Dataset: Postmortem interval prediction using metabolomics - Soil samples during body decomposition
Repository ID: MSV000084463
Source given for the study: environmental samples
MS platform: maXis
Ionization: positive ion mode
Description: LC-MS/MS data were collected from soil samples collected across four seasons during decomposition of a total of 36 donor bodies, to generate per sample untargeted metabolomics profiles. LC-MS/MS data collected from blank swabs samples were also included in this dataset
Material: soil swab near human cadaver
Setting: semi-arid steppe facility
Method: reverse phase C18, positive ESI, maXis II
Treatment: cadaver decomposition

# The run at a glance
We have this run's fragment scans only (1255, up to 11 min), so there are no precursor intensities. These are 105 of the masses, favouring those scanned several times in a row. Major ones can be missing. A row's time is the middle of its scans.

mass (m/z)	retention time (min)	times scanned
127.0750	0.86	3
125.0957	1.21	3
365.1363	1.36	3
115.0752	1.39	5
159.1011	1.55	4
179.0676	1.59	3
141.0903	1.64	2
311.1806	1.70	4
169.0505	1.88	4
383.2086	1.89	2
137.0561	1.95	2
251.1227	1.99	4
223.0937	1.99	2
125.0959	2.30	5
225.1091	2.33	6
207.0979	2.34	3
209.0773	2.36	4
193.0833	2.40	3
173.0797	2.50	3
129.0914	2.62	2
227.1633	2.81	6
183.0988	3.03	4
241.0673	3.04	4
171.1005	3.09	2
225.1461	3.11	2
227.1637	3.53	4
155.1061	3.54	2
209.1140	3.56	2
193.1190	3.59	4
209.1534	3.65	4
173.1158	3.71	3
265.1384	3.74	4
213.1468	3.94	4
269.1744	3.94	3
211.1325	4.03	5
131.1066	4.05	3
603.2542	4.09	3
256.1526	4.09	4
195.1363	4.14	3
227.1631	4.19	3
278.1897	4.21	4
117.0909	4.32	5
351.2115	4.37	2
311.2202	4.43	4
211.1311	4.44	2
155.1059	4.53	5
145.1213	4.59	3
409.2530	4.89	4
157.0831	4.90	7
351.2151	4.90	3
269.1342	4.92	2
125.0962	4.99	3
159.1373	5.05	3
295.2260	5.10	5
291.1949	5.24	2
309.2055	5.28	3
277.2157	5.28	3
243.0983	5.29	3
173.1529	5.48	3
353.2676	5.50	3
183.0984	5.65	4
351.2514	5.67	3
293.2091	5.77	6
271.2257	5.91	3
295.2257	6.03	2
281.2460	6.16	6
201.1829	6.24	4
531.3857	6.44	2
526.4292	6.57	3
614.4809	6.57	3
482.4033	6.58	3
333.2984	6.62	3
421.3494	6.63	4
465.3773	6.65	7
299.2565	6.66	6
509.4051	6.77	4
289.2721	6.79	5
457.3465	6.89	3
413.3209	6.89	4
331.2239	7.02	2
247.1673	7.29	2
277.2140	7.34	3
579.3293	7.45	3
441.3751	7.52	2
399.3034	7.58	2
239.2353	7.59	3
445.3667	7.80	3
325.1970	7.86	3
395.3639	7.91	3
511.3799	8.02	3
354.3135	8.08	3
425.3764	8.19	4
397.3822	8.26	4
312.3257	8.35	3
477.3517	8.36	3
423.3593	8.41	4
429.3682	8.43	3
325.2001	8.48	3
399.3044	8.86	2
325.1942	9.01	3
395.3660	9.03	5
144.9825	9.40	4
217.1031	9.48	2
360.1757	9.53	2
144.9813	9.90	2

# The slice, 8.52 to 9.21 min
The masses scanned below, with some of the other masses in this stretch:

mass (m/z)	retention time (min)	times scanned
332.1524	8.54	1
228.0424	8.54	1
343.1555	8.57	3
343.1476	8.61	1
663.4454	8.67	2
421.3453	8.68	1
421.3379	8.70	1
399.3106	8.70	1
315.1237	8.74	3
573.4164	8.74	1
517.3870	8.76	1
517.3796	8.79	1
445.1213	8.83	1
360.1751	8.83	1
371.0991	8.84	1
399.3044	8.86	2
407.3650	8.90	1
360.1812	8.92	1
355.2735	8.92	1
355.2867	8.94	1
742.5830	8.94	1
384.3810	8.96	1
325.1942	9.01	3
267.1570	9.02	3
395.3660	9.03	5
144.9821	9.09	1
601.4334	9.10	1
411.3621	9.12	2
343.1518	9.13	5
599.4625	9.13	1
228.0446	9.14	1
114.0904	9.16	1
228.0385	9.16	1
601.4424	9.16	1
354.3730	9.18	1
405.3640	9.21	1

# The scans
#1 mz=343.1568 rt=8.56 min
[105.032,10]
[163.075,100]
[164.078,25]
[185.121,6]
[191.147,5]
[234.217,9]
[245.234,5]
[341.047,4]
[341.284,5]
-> Tentatively Di(propylene glycol) dibenzoate, CC(COCC(C)OC(=O)c1ccccc1)OC(=O)c1ccccc1 (C20H22O5, [M+H]+). This scan alone may not settle the call.
Peak assignments: 163.075: C10H11O2+ loss of C10H12O3; 105.032: C7H5O+
Candidates for C20H22O5 [M+H]+, with the chance of each: 0.51 Di(propylene glycol) dibenzoate, CC(COCC(C)OC(=O)c1ccccc1)OC(=O)c1ccccc1; 0.09 2-(2-benzoyloxypropoxy)propyl benzoate, CC(COC(=O)c1ccccc1)OCC(C)OC(=O)c1ccccc1; 0.08 3-(3-benzoyloxypropoxy)propyl benzoate, O=C(OCCCOCCCOC(=O)c1ccccc1)c1ccccc1; 0.07 2-(1-benzoyloxypropan-2-yloxy)propyl benzoate, CC(COC(=O)c1ccccc1)OC(C)COC(=O)c1ccccc1; 0.25 not listed

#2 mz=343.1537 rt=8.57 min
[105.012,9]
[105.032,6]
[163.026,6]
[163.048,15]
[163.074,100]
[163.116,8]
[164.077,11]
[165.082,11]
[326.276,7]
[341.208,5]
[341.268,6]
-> Tentatively Di(propylene glycol) dibenzoate, CC(COCC(C)OC(=O)c1ccccc1)OC(=O)c1ccccc1 (C20H22O5, [M+H]+). This scan alone may not settle the call.
Peak assignments: 163.074: C10H11O2+ loss of C10H12O3; 105.032: C7H5O+
Candidates for C20H22O5 [M+H]+, with the chance of each: 0.57 Di(propylene glycol) dibenzoate, CC(COCC(C)OC(=O)c1ccccc1)OC(=O)c1ccccc1; 0.10 2-(2-benzoyloxypropoxy)propyl benzoate, CC(COC(=O)c1ccccc1)OCC(C)OC(=O)c1ccccc1; 0.09 3-(3-benzoyloxypropoxy)propyl benzoate, O=C(OCCCOCCCOC(=O)c1ccccc1)c1ccccc1; 0.08 2-(1-benzoyloxypropan-2-yloxy)propyl benzoate, CC(COC(=O)c1ccccc1)OC(C)COC(=O)c1ccccc1; 0.16 not listed

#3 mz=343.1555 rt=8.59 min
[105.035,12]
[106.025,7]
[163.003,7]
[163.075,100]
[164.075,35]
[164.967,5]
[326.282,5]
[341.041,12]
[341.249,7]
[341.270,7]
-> Tentatively Di(propylene glycol) dibenzoate, CC(COCC(C)OC(=O)c1ccccc1)OC(=O)c1ccccc1 or a related isomer (C20H22O5, [M+H]+). This scan alone may not settle the call.
Peak assignments: 163.075: C10H11O2+ loss of C10H12O3; 105.035: C7H5O+
Candidates for C20H22O5 [M+H]+, with the chance of each: 0.28 Di(propylene glycol) dibenzoate, CC(COCC(C)OC(=O)c1ccccc1)OC(=O)c1ccccc1; 0.16 2-(2-benzoyloxypropoxy)propyl benzoate, CC(COC(=O)c1ccccc1)OCC(C)OC(=O)c1ccccc1; 0.08 3-(2-benzoyloxypropoxy)propyl benzoate, CC(COCCCOC(=O)c1ccccc1)OC(=O)c1ccccc1; 0.07 3-(3-benzoyloxypropoxy)propyl benzoate, O=C(OCCCOCCCOC(=O)c1ccccc1)c1ccccc1; 0.41 not listed

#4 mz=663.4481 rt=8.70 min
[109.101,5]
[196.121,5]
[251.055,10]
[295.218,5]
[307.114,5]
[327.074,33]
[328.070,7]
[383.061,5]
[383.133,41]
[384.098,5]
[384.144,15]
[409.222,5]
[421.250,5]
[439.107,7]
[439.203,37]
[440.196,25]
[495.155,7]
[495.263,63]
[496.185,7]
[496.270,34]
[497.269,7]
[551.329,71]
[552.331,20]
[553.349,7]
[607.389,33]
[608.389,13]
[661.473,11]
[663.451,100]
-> Likely Tris(2,4-di-tert-butylphenyl)phosphate, CC(C)(C)c1ccc(OP(=O)(Oc2ccc(C(C)(C)C)cc2C(C)(C)C)Oc2ccc(C(C)(C)C)cc2C(C)(C)C)c(C(C)(C)C)c1 (C42H63O4P, [M+H]+).
Peak assignments: 663.451: C42H64O4P+ (precursor); 607.389: C38H56O4P+ loss of C4H8; 553.349: C34H50O4P+ loss of C8H14; 551.329: C34H48O4P+ loss of C8H16; 495.263: C30H40O4P+ loss of C12H24; 439.203: C26H32O4P+; 421.250: C24H38O4P+; 327.074: C18H16O4P+; 307.114: C23H15O+; 109.101: C8H13+
Candidates for C42H63O4P [M+H]+, with the chance of each: 0.79 Tris(2,4-di-tert-butylphenyl)phosphate, CC(C)(C)c1ccc(OP(=O)(Oc2ccc(C(C)(C)C)cc2C(C)(C)C)Oc2ccc(C(C)(C)C)cc2C(C)(C)C)c(C(C)(C)C)c1; 0.21 not listed

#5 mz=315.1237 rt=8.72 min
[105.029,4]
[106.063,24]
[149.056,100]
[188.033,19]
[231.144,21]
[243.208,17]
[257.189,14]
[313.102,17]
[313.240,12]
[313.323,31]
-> Ion formula probably C18H19O5+. Much of the strong signal is not assigned to this ion.

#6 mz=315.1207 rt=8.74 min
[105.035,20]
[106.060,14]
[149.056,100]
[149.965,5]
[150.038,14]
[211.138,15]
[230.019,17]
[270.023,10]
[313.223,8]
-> Ion formula probably C16H20NaO5+.
Peak assignments: 149.056: C7H10NaO2+ loss of C9H10O3
Candidates for C16H20O5 [M+Na]+, with the chance of each: 0.43 2-[2-(2-prop-2-ynoxyethoxy)ethoxy]ethyl benzoate, C#CCOCCOCCOCCOC(=O)c1ccccc1; 0.57 not listed

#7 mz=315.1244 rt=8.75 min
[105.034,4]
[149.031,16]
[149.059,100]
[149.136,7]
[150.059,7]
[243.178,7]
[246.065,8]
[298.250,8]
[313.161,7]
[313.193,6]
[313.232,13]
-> Tentatively Diethylene glycol dibenzoate, O=C(OCCOCCOC(=O)c1ccccc1)c1ccccc1 (C18H18O5, [M+H]+). This scan alone may not settle the call.
Peak assignments: 149.059: C9H9O2+ loss of C9H10O3; 105.034: C7H5O+
Candidates for C18H18O5 [M+H]+, with the chance of each: 0.52 Diethylene glycol dibenzoate, O=C(OCCOCCOC(=O)c1ccccc1)c1ccccc1; 0.48 not listed

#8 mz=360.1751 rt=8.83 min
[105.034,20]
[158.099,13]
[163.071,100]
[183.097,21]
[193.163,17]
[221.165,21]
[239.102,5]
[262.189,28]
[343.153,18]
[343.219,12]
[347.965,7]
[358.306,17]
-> Ion formula probably C20H26NO5+. This scan alone may not settle the call. Much of the strong signal is not assigned to this ion.

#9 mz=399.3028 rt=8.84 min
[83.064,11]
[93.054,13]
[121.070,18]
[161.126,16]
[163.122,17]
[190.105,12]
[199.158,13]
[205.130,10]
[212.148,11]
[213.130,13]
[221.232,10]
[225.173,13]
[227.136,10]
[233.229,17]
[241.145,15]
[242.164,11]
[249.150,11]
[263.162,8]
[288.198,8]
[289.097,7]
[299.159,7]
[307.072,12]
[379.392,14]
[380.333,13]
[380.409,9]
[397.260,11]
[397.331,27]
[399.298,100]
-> Ion formula probably C28H40Na+. This ion alone may not settle the call. Much of the strong signal is not assigned to this ion.

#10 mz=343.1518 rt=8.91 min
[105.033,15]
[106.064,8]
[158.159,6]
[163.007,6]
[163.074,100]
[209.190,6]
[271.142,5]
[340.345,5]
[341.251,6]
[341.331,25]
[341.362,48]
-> Likely Di(propylene glycol) dibenzoate, CC(COCC(C)OC(=O)c1ccccc1)OC(=O)c1ccccc1 (C20H22O5, [M+H]+).
Peak assignments: 163.074: C10H11O2+ from *CC(C)OC(=O)c1ccccc1; 105.033: C7H5O+ benzoyl
Candidates for C20H22O5 [M+H]+, with the chance of each: 0.83 Di(propylene glycol) dibenzoate, CC(COCC(C)OC(=O)c1ccccc1)OC(=O)c1ccccc1; 0.17 not listed

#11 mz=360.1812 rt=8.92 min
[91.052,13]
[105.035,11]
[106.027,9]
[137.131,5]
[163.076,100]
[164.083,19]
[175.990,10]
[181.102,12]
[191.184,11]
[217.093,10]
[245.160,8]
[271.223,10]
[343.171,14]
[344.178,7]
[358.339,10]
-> Ion formula probably C20H26NO5+.
Peak assignments: 181.102: C14H13+ loss of C6H13NO5; 163.076: C10H11O2+ loss of C10H15NO3; 137.131: C10H17+; 91.052: C7H7+

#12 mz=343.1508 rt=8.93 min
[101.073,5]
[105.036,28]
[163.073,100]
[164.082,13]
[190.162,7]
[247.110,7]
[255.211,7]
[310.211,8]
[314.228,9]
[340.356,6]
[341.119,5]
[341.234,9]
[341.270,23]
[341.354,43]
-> Likely Di(propylene glycol) dibenzoate, CC(COCC(C)OC(=O)c1ccccc1)OC(=O)c1ccccc1 (C20H22O5, [M+H]+). Much of the strong signal is not assigned to this ion.

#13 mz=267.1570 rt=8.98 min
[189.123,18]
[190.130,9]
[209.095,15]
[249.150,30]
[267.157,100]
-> Ion formula probably C15H23O4+.

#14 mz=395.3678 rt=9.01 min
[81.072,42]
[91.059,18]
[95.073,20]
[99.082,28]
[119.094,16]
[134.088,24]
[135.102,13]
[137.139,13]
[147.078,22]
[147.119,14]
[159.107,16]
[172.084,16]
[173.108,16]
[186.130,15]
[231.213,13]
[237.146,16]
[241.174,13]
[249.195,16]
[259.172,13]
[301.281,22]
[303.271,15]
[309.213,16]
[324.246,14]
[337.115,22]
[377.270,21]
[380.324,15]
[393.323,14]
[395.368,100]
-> No confident formula. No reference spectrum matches.

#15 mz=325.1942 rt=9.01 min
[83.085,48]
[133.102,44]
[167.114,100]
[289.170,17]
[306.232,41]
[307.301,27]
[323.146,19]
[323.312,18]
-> By mass alone: 133.102 C10H13+, 83.085 C6H11+. No confident formula. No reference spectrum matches.

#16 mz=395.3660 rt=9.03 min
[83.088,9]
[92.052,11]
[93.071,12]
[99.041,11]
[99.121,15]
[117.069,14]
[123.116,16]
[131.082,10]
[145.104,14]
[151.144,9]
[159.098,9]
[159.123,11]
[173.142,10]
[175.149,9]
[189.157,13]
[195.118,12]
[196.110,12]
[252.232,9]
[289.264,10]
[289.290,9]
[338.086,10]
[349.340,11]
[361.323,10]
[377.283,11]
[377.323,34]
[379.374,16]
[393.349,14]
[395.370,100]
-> By mass alone: 93.071 C7H9+. No confident formula. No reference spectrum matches.

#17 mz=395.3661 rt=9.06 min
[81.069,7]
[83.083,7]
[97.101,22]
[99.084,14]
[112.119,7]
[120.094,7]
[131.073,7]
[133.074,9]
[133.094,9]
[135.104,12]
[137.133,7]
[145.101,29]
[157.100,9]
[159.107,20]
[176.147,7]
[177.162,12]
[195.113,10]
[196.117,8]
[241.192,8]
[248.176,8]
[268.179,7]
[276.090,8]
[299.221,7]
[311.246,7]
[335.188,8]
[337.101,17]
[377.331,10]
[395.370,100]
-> Ion formula probably C29H47+. This scan alone may not settle the call.

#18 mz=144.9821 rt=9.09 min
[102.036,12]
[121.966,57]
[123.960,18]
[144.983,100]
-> Ion formula probably C5H2N2NaS+. This scan alone may not settle the call.

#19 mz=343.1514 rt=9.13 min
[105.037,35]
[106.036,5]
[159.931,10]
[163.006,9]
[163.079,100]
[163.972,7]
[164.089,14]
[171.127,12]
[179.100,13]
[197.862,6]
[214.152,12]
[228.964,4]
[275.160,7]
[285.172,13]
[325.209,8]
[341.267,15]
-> Ion formula probably C20H23O5+. This scan alone may not settle the call. Much of the strong signal is not assigned to this ion.

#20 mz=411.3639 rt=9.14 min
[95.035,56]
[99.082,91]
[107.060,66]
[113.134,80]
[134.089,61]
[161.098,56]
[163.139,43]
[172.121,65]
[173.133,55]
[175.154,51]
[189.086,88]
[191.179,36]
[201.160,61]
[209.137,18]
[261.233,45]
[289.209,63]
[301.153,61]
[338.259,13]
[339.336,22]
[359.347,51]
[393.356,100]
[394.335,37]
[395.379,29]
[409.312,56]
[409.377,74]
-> Neutral losses: NH3 to 394.335, H2O to 393.356. By mass alone: 113.134 C8H17+. No confident formula. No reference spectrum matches.

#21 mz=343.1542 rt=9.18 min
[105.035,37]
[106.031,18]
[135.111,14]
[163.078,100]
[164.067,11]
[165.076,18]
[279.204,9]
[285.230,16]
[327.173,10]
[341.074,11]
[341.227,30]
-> Composition C20H23O5+; not identified further. This scan alone may not settle the call. Much of the strong signal is not assigned to this ion.

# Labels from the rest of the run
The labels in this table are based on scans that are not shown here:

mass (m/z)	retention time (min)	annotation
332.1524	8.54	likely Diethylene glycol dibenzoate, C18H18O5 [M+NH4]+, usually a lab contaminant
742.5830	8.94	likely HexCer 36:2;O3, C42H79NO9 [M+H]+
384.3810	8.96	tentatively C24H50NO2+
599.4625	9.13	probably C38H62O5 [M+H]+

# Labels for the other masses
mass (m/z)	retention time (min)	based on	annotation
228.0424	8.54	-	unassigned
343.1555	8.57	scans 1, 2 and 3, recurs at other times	tentatively Di(propylene glycol) dibenzoate, C20H22O5 [M+H]+, usually a lab contaminant (perhaps background, or a peak's tail)
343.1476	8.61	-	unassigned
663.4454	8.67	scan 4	likely Tris(2,4-di-tert-butylphenyl)phosphate, C42H63O4P [M+H]+, usually a lab contaminant
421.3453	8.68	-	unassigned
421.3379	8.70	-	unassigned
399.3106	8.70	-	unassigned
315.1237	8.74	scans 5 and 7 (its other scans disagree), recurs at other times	tentatively Diethylene glycol dibenzoate, C18H18O5 [M+H]+, usually a lab contaminant (perhaps background, or a peak's tail)
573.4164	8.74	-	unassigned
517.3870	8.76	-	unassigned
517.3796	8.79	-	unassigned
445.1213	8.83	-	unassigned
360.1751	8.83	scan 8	tentatively C20H26NO5+ (the spectrum may be mixed)
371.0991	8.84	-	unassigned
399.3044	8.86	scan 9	tentatively C28H40Na+ (the spectrum may be mixed)
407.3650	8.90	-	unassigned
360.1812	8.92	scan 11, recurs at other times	tentatively C20H26NO5+ (perhaps background, or a peak's tail)
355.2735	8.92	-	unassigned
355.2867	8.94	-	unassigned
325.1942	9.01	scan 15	unassigned
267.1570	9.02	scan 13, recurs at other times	tentatively C15H23O4+ (perhaps background, or a peak's tail)
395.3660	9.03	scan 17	tentatively C29H47+
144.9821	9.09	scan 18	tentatively C5H2N2NaS+
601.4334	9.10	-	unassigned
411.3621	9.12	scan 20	unassigned
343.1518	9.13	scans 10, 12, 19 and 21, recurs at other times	likely Di(propylene glycol) dibenzoate, C20H22O5 [M+H]+, usually a lab contaminant (perhaps background, or a peak's tail)
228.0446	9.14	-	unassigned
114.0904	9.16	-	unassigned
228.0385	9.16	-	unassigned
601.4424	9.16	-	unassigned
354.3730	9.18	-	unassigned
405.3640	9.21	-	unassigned